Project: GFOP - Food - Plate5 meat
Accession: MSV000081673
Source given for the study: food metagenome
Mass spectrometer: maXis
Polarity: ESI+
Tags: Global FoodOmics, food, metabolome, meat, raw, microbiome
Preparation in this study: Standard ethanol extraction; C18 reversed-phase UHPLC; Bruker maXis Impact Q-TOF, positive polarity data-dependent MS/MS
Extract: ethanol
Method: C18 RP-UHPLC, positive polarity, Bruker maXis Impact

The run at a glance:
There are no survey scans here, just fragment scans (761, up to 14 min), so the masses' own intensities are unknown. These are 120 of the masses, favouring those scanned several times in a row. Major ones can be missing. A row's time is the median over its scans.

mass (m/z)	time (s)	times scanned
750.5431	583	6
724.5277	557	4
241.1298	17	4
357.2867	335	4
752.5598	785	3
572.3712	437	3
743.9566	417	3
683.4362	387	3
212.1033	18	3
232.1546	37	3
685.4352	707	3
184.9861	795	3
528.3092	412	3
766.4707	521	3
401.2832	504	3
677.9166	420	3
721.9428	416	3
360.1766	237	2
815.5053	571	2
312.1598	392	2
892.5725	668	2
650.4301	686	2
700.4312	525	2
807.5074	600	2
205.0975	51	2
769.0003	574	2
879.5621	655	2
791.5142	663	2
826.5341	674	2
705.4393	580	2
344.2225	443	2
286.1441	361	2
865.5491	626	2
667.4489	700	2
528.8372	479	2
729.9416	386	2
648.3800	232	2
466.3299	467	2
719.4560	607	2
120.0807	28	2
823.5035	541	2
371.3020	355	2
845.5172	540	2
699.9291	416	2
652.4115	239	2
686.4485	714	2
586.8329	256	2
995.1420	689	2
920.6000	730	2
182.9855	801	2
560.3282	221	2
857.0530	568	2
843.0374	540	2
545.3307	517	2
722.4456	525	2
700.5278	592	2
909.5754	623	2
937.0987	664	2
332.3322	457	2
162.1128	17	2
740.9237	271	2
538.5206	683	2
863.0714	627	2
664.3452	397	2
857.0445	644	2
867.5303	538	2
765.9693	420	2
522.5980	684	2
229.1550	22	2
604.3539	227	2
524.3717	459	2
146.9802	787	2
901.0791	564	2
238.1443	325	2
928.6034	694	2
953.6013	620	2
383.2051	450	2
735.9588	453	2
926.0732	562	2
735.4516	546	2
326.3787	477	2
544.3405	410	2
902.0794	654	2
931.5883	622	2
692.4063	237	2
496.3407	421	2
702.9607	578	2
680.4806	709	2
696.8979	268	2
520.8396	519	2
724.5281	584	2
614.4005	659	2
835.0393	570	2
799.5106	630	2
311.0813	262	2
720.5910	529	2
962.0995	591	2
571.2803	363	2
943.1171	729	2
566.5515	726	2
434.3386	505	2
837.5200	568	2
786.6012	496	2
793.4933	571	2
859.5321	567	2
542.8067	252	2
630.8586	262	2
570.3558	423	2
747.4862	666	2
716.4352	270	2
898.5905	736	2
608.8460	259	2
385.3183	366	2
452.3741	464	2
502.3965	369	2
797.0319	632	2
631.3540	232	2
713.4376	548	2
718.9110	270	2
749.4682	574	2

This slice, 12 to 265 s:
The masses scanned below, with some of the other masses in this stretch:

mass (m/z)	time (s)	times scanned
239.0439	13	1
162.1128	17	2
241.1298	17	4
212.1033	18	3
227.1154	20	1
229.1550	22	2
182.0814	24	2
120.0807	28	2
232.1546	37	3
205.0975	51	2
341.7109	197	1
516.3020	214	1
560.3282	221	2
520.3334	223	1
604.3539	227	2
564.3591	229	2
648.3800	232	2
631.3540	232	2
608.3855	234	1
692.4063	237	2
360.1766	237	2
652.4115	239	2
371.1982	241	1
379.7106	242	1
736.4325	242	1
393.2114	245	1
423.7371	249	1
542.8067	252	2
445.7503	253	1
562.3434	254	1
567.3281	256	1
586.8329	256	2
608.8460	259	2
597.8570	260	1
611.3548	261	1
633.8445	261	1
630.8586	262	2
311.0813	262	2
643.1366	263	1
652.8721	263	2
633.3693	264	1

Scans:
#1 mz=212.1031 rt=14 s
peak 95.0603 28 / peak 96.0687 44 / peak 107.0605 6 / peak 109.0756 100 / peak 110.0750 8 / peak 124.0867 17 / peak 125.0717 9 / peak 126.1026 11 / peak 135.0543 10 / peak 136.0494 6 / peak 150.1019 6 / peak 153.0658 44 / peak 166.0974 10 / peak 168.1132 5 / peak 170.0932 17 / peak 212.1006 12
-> Likely N-Acetyl-3-methylhistidine, CC(=O)NC(Cc1cncn1C)C(=O)O (C9H13N3O3, [M+H]+).
Peak formulas, by exact mass:
  95.0603: C5H7N2+ from *Cc1cncn1C
  107.0605: C6H7N2+
  109.0756: C6H9N2+
  124.0867: C6H10N3+ (C3H4O3 lost)
  125.0717: C6H9N2O+ (C3H5NO2 lost)
  126.1026: C6H12N3+ (C3H2O3 lost)
  150.1019: C8H12N3+ (CH2O3 lost)
  153.0658: C7H9N2O2+ from *C(Cc1cncn1C)C(=O)O
  166.0974: C8H12N3O+ (CH2O2 lost)
  168.1132: C8H14N3O+ (CO2 lost)
  170.0932: C7H12N3O2+ (C2H2O lost)
Structure candidates for C9H13N3O3 [M+H]+, most likely first:
  N-Acetyl-3-methylhistidine, CC(=O)NC(Cc1cncn1C)C(=O)O: 0.77
  N-Acetyl-1-methyl-histidine, CC(=O)NC(Cc1cn(C)cn1)C(=O)O: 0.03
  other: 0.20

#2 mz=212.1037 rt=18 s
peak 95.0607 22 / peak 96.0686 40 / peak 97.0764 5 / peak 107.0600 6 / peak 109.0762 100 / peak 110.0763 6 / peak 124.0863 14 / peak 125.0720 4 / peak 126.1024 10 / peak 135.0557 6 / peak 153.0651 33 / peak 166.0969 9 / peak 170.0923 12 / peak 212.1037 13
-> Likely N-Acetyl-3-methylhistidine, CC(=O)NC(Cc1cncn1C)C(=O)O (C9H13N3O3, [M+H]+).
Peak formulas, by exact mass:
  95.0607: C5H7N2+ from *Cc1cncn1C
  97.0764: C5H9N2+ from *Cc1cncn1C
  107.0600: C6H7N2+
  109.0762: C6H9N2+
  124.0863: C6H10N3+ (C3H4O3 lost)
  125.0720: C6H9N2O+ (C3H5NO2 lost)
  126.1024: C6H12N3+ (C3H2O3 lost)
  135.0557: C7H7N2O+ (C2H7NO2 lost)
  153.0651: C7H9N2O2+ from *C(Cc1cncn1C)C(=O)O
  166.0969: C8H12N3O+ (CH2O2 lost)
  170.0923: C7H12N3O2+ (C2H2O lost)
  212.1037: C9H14N3O3+ precursor
Structure candidates for C9H13N3O3 [M+H]+, most likely first:
  N-Acetyl-3-methylhistidine, CC(=O)NC(Cc1cncn1C)C(=O)O: 0.78
  N-Acetyl-1-methyl-histidine, CC(=O)NC(Cc1cn(C)cn1)C(=O)O: 0.03
  other: 0.19

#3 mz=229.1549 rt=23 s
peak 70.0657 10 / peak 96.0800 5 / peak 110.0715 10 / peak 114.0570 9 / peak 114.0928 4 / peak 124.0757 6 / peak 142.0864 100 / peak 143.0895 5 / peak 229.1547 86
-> Tentatively Tmap, CC(C(=O)N1CCCC1C(=O)[O-])[N+](C)(C)C (C11H21N2O3, [M]+).
Peak formulas, by exact mass:
  70.0657: C4H8N+
  96.0800: C6H10N+
  124.0757: C7H10NO+
  142.0864: C7H12NO2+ (C4H9NO lost)
  229.1547: C11H21N2O3+ precursor
Structure candidates, most likely first:
  Tmap, CC(C(=O)N1CCCC1C(=O)[O-])[N+](C)(C)C as [M]+: 0.68
  C[N+](C)(C)CCC(=O)N1CCCC1C(=O)O as [M]+ (in silico): 0.03
  other: 0.29

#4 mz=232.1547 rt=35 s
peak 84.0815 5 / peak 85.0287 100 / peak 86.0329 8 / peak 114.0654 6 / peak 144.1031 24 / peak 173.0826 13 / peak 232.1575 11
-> The ion is C11H22NO4+. A better scan would help confirm this.
Peak formulas, by exact mass:
  84.0815: C5H10N+
  85.0287: C4H5O2+

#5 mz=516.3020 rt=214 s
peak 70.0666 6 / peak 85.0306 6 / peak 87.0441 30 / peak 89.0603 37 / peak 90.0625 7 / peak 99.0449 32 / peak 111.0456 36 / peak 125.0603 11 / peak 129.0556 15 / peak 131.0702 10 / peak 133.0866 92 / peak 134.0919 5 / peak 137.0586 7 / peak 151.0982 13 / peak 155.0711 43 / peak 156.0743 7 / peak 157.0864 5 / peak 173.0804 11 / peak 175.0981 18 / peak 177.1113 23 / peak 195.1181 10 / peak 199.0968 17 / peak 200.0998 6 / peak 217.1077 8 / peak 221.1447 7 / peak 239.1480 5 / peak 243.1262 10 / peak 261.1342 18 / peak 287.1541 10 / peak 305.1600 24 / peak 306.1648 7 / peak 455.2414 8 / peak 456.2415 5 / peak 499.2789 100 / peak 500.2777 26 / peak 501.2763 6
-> Likely formula C22H42O12 ([M+NH4]+, ion C22H46NO12+).
Peak formulas, by exact mass:
  87.0441: C4H7O2+
  89.0603: C4H9O2+
  99.0449: C5H7O2+
  125.0603: C7H9O2+
  129.0556: C6H9O3+
  131.0702: C6H11O3+
  155.0711: C8H11O3+
  157.0864: C8H13O3+
  173.0804: C8H13O4+
  177.1113: C8H17O4+
  199.0968: C10H15O4+
  217.1077: C10H17O5+
  261.1342: C12H21O6+
Structure candidates for C22H42O12 [M+NH4]+, most likely first:
  OCCOCCOCCOCCOC1COC2C(OCCOCCOCCOCCO)COC12: 0.46
  O=C(CCCCC(=O)OCCOCCOCCOCCO)OCCOCCOCCOCCO: 0.07
  other: 0.47

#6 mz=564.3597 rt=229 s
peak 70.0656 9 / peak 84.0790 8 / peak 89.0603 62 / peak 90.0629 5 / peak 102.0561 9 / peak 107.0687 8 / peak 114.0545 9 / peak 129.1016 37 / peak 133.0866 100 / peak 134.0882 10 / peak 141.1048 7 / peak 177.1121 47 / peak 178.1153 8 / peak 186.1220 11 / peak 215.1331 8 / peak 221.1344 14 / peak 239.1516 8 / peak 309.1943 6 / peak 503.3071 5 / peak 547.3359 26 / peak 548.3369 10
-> Likely dodecaethylene glycol, OCCOCCOCCOCCOCCOCCOCCOCCOCCOCCOCCOCCO (C24H50O13, [M+NH4]+). Class: Organooxygen compounds.
Peak formulas, by exact mass:
  89.0603: C4H9O2+ from *CCOCCO
  177.1121: C8H17O4+ from *CCOCCOCCOCCO
  503.3071: C22H47O12+ from *OCCOCCOCCOCCOCCOCCOCCOCCOCCOCCOCCO
Structure candidates for C24H50O13 [M+NH4]+, most likely first:
  dodecaethylene glycol, OCCOCCOCCOCCOCCOCCOCCOCCOCCOCCOCCOCCO: 0.75
  other: 0.25

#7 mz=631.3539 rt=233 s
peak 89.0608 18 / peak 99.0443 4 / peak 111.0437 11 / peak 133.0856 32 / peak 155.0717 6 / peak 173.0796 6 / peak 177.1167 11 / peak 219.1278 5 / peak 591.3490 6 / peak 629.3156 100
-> Best ion formula, uncertain: C28H55O15+. A better scan would help confirm this. Some main peaks are unassigned, so the spectrum may be mixed.

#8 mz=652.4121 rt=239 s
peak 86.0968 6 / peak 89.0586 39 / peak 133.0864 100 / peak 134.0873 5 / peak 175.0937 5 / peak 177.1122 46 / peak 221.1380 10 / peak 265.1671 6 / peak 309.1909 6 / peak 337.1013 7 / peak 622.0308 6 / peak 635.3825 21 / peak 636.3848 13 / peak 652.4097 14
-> Likely HO-PEG14-OH, OCCOCCOCCOCCOCCOCCOCCOCCOCCOCCOCCOCCOCCOCCO (C28H58O15, [M+NH4]+).
Peak formulas, by exact mass:
  177.1122: C8H17O4+ from *CCOCCOCCOCCO
  221.1380: C10H21O5+ from *CCOCCOCCOCCOCCO
  309.1909: C14H29O7+ from *CCOCCOCCOCCOCCOCCOCCO
  652.4097: C28H62NO15+ precursor
Structure candidates for C28H58O15 [M+NH4]+, most likely first:
  HO-PEG14-OH, OCCOCCOCCOCCOCCOCCOCCOCCOCCOCCOCCOCCOCCOCCO: 0.85
  other: 0.15

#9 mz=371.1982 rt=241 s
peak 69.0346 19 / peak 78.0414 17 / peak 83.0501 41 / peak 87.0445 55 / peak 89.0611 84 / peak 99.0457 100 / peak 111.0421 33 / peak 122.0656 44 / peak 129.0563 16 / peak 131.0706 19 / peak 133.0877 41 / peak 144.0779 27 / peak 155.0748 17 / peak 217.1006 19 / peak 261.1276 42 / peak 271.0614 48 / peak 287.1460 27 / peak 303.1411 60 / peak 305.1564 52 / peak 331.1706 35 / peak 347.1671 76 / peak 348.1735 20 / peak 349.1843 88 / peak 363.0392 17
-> Fragments with one fitting formula: 131.0706 C6H11O3+, 87.0445 C4H7O2+.

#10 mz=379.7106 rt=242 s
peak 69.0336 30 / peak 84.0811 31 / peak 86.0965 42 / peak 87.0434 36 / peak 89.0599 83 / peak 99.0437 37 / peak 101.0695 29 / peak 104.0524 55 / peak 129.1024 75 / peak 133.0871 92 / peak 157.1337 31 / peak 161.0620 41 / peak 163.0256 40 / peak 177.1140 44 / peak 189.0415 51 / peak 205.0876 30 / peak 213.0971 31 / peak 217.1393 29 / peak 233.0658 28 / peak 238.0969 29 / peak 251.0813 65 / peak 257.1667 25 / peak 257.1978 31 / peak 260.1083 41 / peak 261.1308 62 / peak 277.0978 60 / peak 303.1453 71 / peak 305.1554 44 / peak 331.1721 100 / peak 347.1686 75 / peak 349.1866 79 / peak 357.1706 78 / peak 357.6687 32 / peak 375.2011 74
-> Fragments with one fitting formula: 157.1337 C8H17N2O+, 129.1024 C6H13N2O+, 89.0599 C4H9O2+, 86.0965 C5H12N+, 84.0811 C5H10N+, 69.0336 C4H5O+. Often a marker: 89.0599 (polyethylene glycol unit), 86.0965 (leucine or isoleucine immonium), 84.0811 (lysine or pipecolate immonium); isomers are possible.

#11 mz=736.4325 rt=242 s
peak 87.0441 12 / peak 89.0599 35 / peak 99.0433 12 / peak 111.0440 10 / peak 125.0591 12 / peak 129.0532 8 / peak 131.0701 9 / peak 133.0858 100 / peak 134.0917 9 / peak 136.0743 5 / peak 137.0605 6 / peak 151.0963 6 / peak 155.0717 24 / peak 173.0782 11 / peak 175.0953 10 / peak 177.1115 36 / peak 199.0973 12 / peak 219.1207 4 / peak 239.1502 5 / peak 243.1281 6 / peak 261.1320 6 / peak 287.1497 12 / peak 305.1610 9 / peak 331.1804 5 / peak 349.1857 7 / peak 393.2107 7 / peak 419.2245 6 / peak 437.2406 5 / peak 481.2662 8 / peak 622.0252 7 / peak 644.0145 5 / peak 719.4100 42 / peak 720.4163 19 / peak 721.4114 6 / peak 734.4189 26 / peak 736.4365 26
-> Best ion formula, uncertain: C32H66NO17+.
Peak formulas, by exact mass:
  87.0441: C4H7O2+
  89.0599: C4H9O2+
  99.0433: C5H7O2+
  111.0440: C6H7O2+
  125.0591: C7H9O2+
  131.0701: C6H11O3+
  137.0605: C8H9O2+
  151.0963: C6H15O4+
  177.1115: C8H17O4+
  199.0973: C10H15O4+
  287.1497: C14H23O6+
  305.1610: C14H25O7+
  349.1857: C16H29O8+
  393.2107: C18H33O9+
  736.4365: C32H66NO17+ precursor

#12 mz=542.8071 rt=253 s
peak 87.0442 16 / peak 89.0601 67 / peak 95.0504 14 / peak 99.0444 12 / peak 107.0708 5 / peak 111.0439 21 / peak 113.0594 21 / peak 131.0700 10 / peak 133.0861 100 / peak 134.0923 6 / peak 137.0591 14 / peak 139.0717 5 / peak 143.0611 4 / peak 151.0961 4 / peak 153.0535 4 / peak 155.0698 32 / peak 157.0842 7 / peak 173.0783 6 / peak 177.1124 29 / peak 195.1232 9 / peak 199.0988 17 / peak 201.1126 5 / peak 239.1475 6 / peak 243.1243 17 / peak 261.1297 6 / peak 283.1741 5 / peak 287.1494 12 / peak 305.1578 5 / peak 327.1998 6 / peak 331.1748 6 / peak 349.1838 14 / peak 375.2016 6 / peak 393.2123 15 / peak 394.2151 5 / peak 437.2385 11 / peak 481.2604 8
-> Fragments with one fitting formula: 111.0439 C6H7O2+, 107.0708 C4H11O3+, 99.0444 C5H7O2+, 89.0601 C4H9O2+, 87.0442 C4H7O2+. Often a marker: 89.0601 (polyethylene glycol unit); isomers are possible.

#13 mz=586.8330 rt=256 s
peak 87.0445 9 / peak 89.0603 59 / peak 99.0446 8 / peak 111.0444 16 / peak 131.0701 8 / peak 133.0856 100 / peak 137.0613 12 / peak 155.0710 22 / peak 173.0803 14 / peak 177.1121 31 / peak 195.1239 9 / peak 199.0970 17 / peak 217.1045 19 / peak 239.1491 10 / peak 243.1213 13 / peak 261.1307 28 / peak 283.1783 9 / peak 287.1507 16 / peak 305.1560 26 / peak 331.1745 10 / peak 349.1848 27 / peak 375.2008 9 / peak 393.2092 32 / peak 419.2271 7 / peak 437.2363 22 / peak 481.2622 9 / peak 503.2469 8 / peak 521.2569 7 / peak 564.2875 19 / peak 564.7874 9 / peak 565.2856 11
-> Fragments with one fitting formula: 155.0710 C8H11O3+, 131.0701 C6H11O3+, 111.0444 C6H7O2+, 99.0446 C5H7O2+, 89.0603 C4H9O2+, 87.0445 C4H7O2+. Often a marker: 89.0603 (polyethylene glycol unit); isomers are possible.

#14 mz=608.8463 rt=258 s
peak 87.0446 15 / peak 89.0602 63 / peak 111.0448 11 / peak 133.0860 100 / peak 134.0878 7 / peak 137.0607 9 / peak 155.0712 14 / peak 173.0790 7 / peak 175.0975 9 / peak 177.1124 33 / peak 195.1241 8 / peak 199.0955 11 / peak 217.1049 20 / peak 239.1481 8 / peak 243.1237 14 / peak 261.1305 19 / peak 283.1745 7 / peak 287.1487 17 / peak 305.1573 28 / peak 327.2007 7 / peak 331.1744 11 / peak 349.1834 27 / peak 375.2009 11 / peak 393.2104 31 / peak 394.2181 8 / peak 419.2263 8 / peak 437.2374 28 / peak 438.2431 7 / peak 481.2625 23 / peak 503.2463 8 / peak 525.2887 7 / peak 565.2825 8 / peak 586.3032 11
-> Fragments with one fitting formula: 89.0602 C4H9O2+, 87.0446 C4H7O2+. Often a marker: 89.0602 (polyethylene glycol unit); isomers are possible.

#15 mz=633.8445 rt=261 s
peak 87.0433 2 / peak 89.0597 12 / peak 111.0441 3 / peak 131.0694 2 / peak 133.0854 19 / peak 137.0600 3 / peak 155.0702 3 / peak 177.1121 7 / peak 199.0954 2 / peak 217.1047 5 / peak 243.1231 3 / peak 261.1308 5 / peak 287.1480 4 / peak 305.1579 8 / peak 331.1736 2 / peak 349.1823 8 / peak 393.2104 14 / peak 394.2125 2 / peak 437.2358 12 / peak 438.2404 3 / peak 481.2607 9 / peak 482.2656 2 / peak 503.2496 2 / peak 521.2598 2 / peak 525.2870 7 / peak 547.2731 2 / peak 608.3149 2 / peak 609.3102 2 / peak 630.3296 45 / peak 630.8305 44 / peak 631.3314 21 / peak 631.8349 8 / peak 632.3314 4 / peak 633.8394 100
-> Fragments with one fitting formula: 155.0702 C8H11O3+, 111.0441 C6H7O2+, 89.0597 C4H9O2+. Often a marker: 89.0597 (polyethylene glycol unit); isomers are possible.

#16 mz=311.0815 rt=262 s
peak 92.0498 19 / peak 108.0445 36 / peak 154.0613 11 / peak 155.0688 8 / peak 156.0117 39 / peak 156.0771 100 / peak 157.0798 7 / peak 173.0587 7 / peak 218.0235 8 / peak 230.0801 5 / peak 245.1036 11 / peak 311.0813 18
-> Likely Sulfadimethoxine, COc1cc(NS(=O)(=O)c2ccc(N)cc2)nc(OC)n1 (C12H14N4O4S, [M+H]+).
Peak formulas, by exact mass:
  92.0498: C6H6N+ from *c1ccc(N)cc1
  108.0445: C6H6NO+
  154.0613: C6H8N3O2+ from *Nc1cc(OC)nc(OC)n1
  156.0117: C6H6NO2S+ from *S(=O)(=O)c1ccc(N)cc1
  156.0771: C6H10N3O2+ from *Nc1cc(OC)nc(OC)n1
  218.0235: C6H8N3O4S+ from *S(=O)(=O)Nc1cc(OC)nc(OC)n1
  245.1036: C12H13N4O2+ (H2O2S lost)
  311.0813: C12H15N4O4S+ precursor
Structure candidates for C12H14N4O4S [M+H]+, most likely first:
  Sulfadimethoxine, COc1cc(NS(=O)(=O)c2ccc(N)cc2)nc(OC)n1: 0.79
  sulphamoprine, COc1cc(OC)nc(NS(=O)(=O)c2ccc(N)cc2)n1: 0.09
  Sulfadoxine, COc1ncnc(NS(=O)(=O)c2ccc(N)cc2)c1OC: 0.05
  other: 0.07

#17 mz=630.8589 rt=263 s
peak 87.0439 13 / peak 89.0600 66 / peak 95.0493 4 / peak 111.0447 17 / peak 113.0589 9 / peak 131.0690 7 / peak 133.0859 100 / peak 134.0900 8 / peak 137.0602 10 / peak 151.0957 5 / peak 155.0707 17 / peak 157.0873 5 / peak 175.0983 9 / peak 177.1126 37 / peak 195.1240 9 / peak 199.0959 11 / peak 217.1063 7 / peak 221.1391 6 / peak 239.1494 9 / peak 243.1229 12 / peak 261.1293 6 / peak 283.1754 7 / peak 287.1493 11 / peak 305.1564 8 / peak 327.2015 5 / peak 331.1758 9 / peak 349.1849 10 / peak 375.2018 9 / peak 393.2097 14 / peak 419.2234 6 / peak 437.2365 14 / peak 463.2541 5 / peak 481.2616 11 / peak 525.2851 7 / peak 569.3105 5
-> Fragments with one fitting formula: 155.0707 C8H11O3+, 137.0602 C8H9O2+, 111.0447 C6H7O2+, 89.0600 C4H9O2+, 87.0439 C4H7O2+. Often a marker: 89.0600 (polyethylene glycol unit); isomers are possible.

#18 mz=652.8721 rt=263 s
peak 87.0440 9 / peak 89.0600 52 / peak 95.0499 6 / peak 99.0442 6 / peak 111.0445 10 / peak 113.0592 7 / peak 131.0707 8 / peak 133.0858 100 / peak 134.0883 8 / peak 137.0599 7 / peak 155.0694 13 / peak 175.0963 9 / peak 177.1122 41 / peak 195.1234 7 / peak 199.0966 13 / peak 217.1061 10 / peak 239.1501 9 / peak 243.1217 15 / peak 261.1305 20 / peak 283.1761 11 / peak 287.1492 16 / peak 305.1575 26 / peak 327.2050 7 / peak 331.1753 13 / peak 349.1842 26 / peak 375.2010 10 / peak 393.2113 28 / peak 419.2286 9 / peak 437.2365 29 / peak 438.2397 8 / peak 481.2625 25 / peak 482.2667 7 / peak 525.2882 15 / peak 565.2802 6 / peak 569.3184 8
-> Fragments with one fitting formula: 131.0707 C6H11O3+, 111.0445 C6H7O2+, 99.0442 C5H7O2+, 89.0600 C4H9O2+, 87.0440 C4H7O2+. Often a marker: 89.0600 (polyethylene glycol unit); isomers are possible.

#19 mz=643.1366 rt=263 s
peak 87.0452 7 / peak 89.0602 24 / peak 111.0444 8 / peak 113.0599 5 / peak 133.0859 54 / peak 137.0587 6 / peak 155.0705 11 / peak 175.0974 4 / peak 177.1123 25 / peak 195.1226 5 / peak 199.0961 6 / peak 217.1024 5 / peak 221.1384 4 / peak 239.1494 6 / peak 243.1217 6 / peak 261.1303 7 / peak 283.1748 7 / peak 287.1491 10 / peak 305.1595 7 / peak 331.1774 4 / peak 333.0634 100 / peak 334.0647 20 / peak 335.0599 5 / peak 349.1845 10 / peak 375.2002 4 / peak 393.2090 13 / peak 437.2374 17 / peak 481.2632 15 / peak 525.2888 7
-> Elutes with scan 16, and together they fit one molecule, C12H14N4O4S, as [M+H]+ there and [2M+Na]+ here. Likely Sulfadimethoxine, COc1cc(NS(=O)(=O)c2ccc(N)cc2)nc(OC)n1 (C12H14N4O4S, [2M+Na]+). This ion alone may not settle the call.
Peak formulas, by exact mass:
  89.0602: C4H9O2+
  111.0444: C6H7O2+
  113.0599: C6H9O2+
  177.1123: C8H17O4+

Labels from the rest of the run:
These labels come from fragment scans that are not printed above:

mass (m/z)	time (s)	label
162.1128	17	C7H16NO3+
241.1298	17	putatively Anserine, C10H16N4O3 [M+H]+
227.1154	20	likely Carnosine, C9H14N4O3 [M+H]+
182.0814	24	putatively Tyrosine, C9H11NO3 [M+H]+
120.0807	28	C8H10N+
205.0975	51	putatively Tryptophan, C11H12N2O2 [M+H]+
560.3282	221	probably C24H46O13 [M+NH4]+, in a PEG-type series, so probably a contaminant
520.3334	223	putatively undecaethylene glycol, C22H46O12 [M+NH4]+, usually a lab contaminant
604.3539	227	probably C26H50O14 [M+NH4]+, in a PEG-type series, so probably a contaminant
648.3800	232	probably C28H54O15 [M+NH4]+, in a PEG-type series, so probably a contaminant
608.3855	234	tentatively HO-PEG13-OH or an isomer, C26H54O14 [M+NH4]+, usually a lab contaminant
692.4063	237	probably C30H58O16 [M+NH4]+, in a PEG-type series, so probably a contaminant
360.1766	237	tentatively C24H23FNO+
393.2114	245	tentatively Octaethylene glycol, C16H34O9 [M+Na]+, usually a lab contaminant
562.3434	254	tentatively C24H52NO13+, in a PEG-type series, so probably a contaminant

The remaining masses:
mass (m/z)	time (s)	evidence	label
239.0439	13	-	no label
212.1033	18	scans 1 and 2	likely N-Acetyl-3-methylhistidine, C9H13N3O3 [M+H]+
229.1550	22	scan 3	tentatively Tmap, C11H21N2O3 [M]+
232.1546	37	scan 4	probably C11H22NO4+
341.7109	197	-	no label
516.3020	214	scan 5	probably C22H42O12 [M+NH4]+, in a PEG-type series, so probably a contaminant
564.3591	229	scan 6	likely dodecaethylene glycol, C24H50O13 [M+NH4]+, usually a lab contaminant
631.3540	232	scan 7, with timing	probably [M+H]+ of the molecule that gives 648.3800 (C28H54O15), in a PEG-type series, so probably a contaminant
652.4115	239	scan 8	likely HO-PEG14-OH, C28H58O15 [M+NH4]+, usually a lab contaminant
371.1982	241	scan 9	no label
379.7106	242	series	probably an ethoxylated polymer, one of a series 44.026 Da apart in neutral mass
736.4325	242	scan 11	tentatively C32H66NO17+, in a PEG-type series, so probably a contaminant
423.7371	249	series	probably an ethoxylated polymer, one of a series 44.026 Da apart in neutral mass
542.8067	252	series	probably an ethoxylated polymer, one of a series 44.026 Da apart in neutral mass
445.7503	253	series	probably an ethoxylated polymer, one of a series 44.026 Da apart in neutral mass
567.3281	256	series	probably an ethoxylated polymer, one of a series 44.026 Da apart in neutral mass
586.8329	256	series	probably an ethoxylated polymer, one of a series 44.026 Da apart in neutral mass
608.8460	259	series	probably an ethoxylated polymer, one of a series 44.026 Da apart in neutral mass
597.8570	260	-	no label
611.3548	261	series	probably an ethoxylated polymer, one of a series 44.026 Da apart in neutral mass
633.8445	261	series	probably an ethoxylated polymer, one of a series 44.026 Da apart in neutral mass
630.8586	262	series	probably an ethoxylated polymer, one of a series 44.026 Da apart in neutral mass
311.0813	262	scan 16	likely Sulfadimethoxine, C12H14N4O4S [M+H]+, often an added standard
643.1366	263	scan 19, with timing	probably [2M+Na]+ of the molecule that gives 311.0813 (likely Sulfadimethoxine), often an added standard
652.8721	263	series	probably an ethoxylated polymer, one of a series 44.026 Da apart in neutral mass
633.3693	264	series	probably an ethoxylated polymer, one of a series 44.026 Da apart in neutral mass

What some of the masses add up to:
- At 232 s, 2 masses probably come from one molecule, C28H54O15, in a PEG-type series, so probably a contaminant: 648.3800 [M+NH4]+ and 631.3540 [M+H]+.
- At 262 s, 2 masses probably come from one molecule, likely Sulfadimethoxine (C12H14N4O4S), often an added standard: 311.0813 [M+H]+ and 643.1366 [2M+Na]+.